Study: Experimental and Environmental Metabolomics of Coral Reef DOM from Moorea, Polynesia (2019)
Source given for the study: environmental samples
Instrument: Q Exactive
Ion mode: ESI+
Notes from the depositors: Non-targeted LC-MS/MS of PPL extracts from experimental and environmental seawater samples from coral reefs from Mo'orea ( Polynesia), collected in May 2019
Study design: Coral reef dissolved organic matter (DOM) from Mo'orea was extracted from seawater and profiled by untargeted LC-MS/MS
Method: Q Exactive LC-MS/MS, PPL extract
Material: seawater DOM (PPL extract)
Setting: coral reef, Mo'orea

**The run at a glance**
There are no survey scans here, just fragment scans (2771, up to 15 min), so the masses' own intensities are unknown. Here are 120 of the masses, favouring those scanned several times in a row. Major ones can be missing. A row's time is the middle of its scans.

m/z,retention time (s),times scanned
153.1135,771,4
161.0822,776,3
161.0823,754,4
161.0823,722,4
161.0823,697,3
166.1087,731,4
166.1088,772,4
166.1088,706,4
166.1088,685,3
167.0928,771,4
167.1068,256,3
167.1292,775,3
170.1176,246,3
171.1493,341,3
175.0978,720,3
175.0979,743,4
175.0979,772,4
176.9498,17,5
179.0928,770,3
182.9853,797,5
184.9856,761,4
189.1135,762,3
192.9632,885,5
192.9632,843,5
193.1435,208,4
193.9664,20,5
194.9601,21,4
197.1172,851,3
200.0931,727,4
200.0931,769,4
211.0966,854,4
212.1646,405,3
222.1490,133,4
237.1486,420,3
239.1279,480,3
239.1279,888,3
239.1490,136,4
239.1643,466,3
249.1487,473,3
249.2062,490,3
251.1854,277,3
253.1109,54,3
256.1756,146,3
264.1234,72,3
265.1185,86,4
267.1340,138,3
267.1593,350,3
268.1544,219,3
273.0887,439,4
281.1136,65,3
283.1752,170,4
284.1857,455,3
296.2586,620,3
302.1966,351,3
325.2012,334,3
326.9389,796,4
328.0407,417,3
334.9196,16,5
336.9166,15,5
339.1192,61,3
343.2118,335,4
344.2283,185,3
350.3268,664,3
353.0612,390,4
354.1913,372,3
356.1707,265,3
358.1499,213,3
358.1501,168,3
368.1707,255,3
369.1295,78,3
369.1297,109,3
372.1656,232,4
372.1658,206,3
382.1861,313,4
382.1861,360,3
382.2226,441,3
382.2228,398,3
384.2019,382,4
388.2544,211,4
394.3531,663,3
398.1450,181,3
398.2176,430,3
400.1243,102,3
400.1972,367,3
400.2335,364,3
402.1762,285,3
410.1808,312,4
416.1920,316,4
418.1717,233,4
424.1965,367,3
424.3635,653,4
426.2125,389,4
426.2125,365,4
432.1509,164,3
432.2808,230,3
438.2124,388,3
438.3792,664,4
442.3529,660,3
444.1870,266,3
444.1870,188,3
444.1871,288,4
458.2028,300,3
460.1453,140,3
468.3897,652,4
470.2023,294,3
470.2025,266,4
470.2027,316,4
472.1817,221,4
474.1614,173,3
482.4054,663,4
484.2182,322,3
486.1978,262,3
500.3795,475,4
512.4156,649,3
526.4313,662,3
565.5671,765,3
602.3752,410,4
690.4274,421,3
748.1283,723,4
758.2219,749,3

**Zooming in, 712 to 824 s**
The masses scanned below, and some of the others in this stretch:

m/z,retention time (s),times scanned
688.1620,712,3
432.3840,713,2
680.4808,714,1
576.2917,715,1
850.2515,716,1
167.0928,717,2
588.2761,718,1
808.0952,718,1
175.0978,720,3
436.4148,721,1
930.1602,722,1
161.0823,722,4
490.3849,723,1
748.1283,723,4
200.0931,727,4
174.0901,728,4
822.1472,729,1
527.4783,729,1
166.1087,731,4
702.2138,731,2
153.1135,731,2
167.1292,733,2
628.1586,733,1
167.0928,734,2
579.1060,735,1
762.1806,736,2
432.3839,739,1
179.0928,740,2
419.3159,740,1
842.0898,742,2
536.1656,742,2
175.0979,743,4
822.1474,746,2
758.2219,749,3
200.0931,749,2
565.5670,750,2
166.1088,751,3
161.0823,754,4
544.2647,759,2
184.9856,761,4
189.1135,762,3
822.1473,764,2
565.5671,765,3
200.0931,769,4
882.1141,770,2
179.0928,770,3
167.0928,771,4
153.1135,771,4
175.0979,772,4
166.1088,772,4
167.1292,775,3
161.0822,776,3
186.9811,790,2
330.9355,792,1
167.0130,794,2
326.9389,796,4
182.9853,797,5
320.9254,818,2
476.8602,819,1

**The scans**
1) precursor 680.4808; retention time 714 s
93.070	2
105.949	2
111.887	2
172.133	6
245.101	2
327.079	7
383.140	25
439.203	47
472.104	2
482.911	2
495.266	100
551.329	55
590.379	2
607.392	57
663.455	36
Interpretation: [M+NH4]+ of C42H63O4P, probably Tris(2,4-di-tert-butylphenyl)phosphate, CC(C)(C)c1ccc(OP(=O)(Oc2ccc(C(C)(C)C)cc2C(C)(C)C)Oc2ccc(C(C)(C)C)cc2C(C)(C)C)c(C(C)(C)C)c1. (p = 0.84). Likely class: Organic phosphoric acids and derivatives.
Assigned peaks:
  327.079 C18H16O4P+
  383.140 C22H24O4P+
  439.203 C26H32O4P+
  495.266 C30H40O4P+
  551.329 C34H48O4P+
  607.392 C38H56O4P+ (C4H11N lost)
  663.455 C42H64O4P+ (NH3 lost)
Candidates for C42H63O4P [M+NH4]+, with the chance of each:
  84% Tris(2,4-di-tert-butylphenyl)phosphate, CC(C)(C)c1ccc(OP(=O)(Oc2ccc(C(C)(C)C)cc2C(C)(C)C)Oc2ccc(C(C)(C)C)cc2C(C)(C)C)c(C(C)(C)C)c1
  16% not listed

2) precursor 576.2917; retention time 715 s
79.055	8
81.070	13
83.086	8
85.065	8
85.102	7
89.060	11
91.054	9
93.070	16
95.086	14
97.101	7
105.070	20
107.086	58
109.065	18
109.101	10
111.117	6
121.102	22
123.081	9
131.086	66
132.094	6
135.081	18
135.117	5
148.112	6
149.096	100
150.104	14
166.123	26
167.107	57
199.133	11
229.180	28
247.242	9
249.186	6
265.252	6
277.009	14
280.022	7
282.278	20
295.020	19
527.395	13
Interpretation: Formula candidates: C29H42N3O9+ 0.60. Top candidate: [M+H]+ of C29H41N3O9. Under C29H42N3O9+: assigned product ions: 295.020 C11H7N2O8+, 265.252 C18H33O+, 249.186 C16H25O2+, 247.242 C18H31+, 229.180 C13H25O3+, 199.133 C11H19O3+, 167.107 C10H15O2+, 166.123 C10H16NO+, 149.096 C10H13O+, 148.112 C10H14N+, 135.117 C10H15+, 135.081 C9H11O+, 131.086 C10H11+, 123.081 C8H11O+, 121.102 C9H13+, 111.117 C8H15+, 109.101 C8H13+, 109.065 C7H9O+, 107.086 C8H11+, 105.070 C8H9+, 97.101 C7H13+, 95.086 C7H11+, 93.070 C7H9+, 91.054 C7H7+, 89.060 C4H9O2+, 85.102 C6H13+, 85.065 C5H9O+, 83.086 C6H11+, 81.070 C6H9+, 79.055 C6H7+. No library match.

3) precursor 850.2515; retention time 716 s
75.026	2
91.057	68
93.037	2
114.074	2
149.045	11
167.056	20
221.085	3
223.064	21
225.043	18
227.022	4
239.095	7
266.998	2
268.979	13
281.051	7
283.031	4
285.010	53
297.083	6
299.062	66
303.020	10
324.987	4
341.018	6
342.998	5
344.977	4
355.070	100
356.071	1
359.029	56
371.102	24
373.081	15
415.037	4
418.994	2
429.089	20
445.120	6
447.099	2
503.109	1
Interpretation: Likely siloxane background ion. (p = 0.95)

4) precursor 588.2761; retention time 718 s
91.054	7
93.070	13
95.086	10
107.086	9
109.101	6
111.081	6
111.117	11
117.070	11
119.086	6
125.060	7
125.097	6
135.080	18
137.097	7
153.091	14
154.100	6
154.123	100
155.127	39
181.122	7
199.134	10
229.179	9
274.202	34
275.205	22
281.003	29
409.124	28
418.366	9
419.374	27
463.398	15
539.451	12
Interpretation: By mass alone: 154.123 C9H16NO+, 153.091 C9H13O2+, 135.080 C9H11O+, 125.097 C8H13O+, 125.060 C7H9O2+, 119.086 C9H11+, 117.070 C9H9+, 111.117 C8H15+, 111.081 C7H11O+, 109.101 C8H13+, 107.086 C8H11+, 95.086 C7H11+, 93.070 C7H9+, 91.054 C7H7+. Formula: undetermined. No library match.

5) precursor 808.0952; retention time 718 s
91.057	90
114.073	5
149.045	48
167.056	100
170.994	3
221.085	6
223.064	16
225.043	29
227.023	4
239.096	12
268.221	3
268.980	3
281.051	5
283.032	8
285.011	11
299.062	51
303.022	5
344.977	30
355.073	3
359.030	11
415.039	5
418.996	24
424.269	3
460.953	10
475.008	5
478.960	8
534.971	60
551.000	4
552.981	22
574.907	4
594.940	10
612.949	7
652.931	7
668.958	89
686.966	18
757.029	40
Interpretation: Likely siloxane background ion. (p = 0.95)

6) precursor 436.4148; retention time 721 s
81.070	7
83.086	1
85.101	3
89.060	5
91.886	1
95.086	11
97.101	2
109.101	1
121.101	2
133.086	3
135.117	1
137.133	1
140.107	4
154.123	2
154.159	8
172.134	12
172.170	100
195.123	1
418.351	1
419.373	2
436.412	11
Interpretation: Tentatively the lipid NAE 26:2 (C28H53NO2, [M+H]+). (p = 0.62).
Assigned peaks:
  81.070 C6H9+
  95.086 C7H11+
  140.107 C8H14NO+
  154.159 C10H20N+
  172.134 C9H18NO2+
  172.170 C10H22NO+
  436.412 precursor

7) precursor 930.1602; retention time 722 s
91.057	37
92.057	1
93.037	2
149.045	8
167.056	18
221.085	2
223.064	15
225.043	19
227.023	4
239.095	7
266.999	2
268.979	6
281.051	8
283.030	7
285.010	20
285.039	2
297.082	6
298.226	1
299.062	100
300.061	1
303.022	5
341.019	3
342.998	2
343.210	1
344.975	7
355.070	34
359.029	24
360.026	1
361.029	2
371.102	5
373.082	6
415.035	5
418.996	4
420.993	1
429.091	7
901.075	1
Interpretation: Likely siloxane background ion. (p = 0.95)

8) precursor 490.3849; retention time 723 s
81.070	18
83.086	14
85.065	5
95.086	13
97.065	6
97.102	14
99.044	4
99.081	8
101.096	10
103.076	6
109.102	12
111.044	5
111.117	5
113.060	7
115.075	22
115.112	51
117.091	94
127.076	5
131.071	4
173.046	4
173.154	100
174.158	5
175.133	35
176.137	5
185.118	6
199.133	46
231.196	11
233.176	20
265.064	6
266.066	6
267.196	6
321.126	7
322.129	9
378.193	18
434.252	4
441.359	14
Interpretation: By mass alone: 173.154 C10H21O2+, 117.091 C6H13O2+, 115.112 C7H15O+, 115.075 C6H11O2+, 113.060 C6H9O2+, 111.117 C8H15+, 109.102 C8H13+, 101.096 C6H13O+, 99.081 C6H11O+, 97.102 C7H13+, 97.065 C6H9O+, 81.070 C6H9+. Formula: undetermined. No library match.

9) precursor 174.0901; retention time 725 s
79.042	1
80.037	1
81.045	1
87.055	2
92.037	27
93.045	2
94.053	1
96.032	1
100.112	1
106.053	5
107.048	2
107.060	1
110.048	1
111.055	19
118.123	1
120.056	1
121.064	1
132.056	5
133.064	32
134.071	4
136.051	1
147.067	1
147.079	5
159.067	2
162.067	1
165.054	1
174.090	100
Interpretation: Losses from the precursor: HCN to 147.079. By mass alone: 159.067 C8H7N4+, 134.071 C7H8N3+, 132.056 C7H6N3+. Formula: undetermined. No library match.

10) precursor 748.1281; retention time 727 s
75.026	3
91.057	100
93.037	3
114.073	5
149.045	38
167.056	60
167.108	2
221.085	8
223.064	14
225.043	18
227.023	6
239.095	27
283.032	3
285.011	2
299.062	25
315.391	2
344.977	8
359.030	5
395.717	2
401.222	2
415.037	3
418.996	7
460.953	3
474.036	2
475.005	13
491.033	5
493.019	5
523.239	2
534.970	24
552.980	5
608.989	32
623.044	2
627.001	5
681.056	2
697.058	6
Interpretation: Likely siloxane background ion. (p = 0.95)

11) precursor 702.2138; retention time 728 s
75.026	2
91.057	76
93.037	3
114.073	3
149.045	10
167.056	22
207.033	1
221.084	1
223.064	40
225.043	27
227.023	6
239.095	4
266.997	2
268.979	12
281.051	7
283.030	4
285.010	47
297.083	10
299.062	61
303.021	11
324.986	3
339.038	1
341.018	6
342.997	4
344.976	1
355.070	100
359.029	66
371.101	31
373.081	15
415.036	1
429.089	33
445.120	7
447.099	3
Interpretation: Likely siloxane background ion. (p = 0.95)

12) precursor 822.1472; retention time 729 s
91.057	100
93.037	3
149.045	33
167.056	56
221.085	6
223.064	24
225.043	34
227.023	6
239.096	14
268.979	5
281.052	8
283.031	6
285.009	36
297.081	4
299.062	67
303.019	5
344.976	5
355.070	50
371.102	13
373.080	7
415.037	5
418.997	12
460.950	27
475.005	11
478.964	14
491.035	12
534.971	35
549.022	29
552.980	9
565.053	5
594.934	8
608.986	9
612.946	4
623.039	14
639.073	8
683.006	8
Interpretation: Likely siloxane background ion. (p = 0.95)

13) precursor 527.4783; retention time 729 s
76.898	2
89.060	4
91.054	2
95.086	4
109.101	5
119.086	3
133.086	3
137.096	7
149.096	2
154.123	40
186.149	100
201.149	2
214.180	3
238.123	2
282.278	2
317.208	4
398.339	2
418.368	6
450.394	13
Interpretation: Tentative composition C31H63N2O4+. (p = 0.51).
Assigned peaks:
  109.101 C8H13+
  137.096 C9H13O+
  154.123 C9H16NO+
  186.149 C10H20NO2+
  450.394 C28H52NO3+

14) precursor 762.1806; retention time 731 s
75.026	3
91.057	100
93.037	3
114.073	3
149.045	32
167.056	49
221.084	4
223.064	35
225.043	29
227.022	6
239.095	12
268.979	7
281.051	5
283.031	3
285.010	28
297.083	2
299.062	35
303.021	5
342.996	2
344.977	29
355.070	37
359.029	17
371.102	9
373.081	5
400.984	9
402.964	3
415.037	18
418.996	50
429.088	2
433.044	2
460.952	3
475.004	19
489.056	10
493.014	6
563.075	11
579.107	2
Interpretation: Likely siloxane background ion. (p = 0.95)

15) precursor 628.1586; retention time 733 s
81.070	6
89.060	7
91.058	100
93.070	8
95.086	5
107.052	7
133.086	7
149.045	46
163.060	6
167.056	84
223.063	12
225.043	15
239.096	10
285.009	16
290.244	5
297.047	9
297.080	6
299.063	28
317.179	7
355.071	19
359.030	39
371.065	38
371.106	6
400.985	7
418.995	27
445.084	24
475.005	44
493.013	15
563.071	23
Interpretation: Likely siloxane background ion. (p = 0.95)

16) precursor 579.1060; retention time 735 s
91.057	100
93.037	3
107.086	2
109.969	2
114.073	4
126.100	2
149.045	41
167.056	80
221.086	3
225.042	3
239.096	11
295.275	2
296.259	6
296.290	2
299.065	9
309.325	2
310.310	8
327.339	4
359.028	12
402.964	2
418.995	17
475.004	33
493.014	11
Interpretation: Likely siloxane background ion. (p = 0.95)

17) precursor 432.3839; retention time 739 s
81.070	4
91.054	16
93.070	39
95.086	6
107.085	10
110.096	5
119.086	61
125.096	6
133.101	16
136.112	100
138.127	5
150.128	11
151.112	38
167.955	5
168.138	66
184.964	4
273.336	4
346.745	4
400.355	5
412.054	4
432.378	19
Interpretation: Ion C28H50NO2+, likely [M+H]+ of C28H49NO2; structure open. (p = 0.72).
Assigned peaks:
  81.070 C6H9+
  91.054 C7H7+
  93.070 C7H9+
  95.086 C7H11+
  107.085 C8H11+
  110.096 C7H12N+
  119.086 C9H11+
  125.096 C8H13O+
  133.101 C10H13+
  136.112 C9H14N+
  138.127 C9H16N+
  150.128 C10H16N+
  151.112 C10H15O+
  168.138 C10H18NO+

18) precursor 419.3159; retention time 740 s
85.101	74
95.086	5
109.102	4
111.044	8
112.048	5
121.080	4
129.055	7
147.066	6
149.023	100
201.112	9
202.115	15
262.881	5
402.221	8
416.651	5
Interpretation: Ion C26H43O4+, likely [M+H]+ of C26H42O4; structure open. (p = 0.94).
Assigned peaks:
  85.101 C6H13+
  95.086 C7H11+
  111.044 C6H7O2+
  129.055 C6H9O3+
  147.066 C6H11O4+
  149.023 C8H5O3+
  201.112 C10H17O4+

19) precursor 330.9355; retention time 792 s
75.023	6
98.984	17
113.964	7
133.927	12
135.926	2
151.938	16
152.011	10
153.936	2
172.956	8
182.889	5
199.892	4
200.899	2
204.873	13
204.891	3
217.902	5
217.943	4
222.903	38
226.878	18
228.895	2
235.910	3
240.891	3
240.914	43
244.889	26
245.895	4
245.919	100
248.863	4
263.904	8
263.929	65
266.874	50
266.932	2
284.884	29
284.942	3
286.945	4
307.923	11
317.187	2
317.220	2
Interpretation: Likely inorganic or metal-containing ion. (p = 0.80)

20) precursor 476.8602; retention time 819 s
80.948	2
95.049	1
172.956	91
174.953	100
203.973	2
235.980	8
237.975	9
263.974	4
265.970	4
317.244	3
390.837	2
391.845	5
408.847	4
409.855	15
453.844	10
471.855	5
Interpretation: Likely inorganic or metal-containing ion. (p = 0.80)

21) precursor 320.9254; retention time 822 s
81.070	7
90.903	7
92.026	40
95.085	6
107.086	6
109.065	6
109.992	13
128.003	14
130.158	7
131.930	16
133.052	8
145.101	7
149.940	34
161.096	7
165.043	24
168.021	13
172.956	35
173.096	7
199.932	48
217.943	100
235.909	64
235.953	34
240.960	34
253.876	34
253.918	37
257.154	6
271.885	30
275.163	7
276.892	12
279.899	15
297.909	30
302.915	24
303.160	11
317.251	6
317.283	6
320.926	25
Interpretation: Likely inorganic or metal-containing ion. (p = 0.80)

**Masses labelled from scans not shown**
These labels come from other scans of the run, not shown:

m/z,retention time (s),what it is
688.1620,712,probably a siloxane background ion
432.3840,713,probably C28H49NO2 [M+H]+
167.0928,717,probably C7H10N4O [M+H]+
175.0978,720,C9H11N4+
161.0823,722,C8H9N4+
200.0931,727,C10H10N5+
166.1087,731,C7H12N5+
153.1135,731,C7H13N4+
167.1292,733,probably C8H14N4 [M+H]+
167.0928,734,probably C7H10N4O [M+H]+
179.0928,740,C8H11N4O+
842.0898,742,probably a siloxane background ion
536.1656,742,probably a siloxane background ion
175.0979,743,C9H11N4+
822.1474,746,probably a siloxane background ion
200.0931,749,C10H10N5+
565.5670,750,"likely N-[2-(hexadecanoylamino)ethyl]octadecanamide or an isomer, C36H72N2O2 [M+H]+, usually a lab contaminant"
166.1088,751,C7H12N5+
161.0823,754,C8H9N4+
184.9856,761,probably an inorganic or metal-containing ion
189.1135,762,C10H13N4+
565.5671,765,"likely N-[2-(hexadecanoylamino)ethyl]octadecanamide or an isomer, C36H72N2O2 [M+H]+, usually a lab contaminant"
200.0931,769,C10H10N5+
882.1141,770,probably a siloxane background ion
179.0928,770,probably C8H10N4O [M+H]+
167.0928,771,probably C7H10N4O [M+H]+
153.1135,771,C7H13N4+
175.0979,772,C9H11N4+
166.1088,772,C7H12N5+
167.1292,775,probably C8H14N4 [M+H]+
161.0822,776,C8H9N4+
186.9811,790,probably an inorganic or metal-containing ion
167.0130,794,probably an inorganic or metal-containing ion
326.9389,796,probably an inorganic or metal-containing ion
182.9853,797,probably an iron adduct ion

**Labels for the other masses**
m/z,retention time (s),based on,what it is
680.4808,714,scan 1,"likely Tris(2,4-di-tert-butylphenyl)phosphate, C42H63O4P [M+NH4]+, usually a lab contaminant"
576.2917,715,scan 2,no label
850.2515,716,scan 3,probably a siloxane background ion
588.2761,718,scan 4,no label
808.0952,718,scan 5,probably a siloxane background ion
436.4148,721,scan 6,"tentatively NAE 26:2, C28H53NO2 [M+H]+"
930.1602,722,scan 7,probably a siloxane background ion
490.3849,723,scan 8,no label
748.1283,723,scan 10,probably a siloxane background ion
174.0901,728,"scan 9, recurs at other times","no label (perhaps background, or a peak's tail)"
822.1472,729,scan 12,probably a siloxane background ion
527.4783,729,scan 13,tentatively C31H63N2O4+
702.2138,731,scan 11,probably a siloxane background ion
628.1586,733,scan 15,probably a siloxane background ion
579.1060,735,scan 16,probably a siloxane background ion
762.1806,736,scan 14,probably a siloxane background ion
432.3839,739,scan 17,probably C28H49NO2 [M+H]+
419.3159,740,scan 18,probably C26H42O4 [M+H]+
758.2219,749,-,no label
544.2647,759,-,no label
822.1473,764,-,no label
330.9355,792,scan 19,probably an inorganic or metal-containing ion
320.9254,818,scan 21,probably an inorganic or metal-containing ion
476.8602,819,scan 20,probably an inorganic or metal-containing ion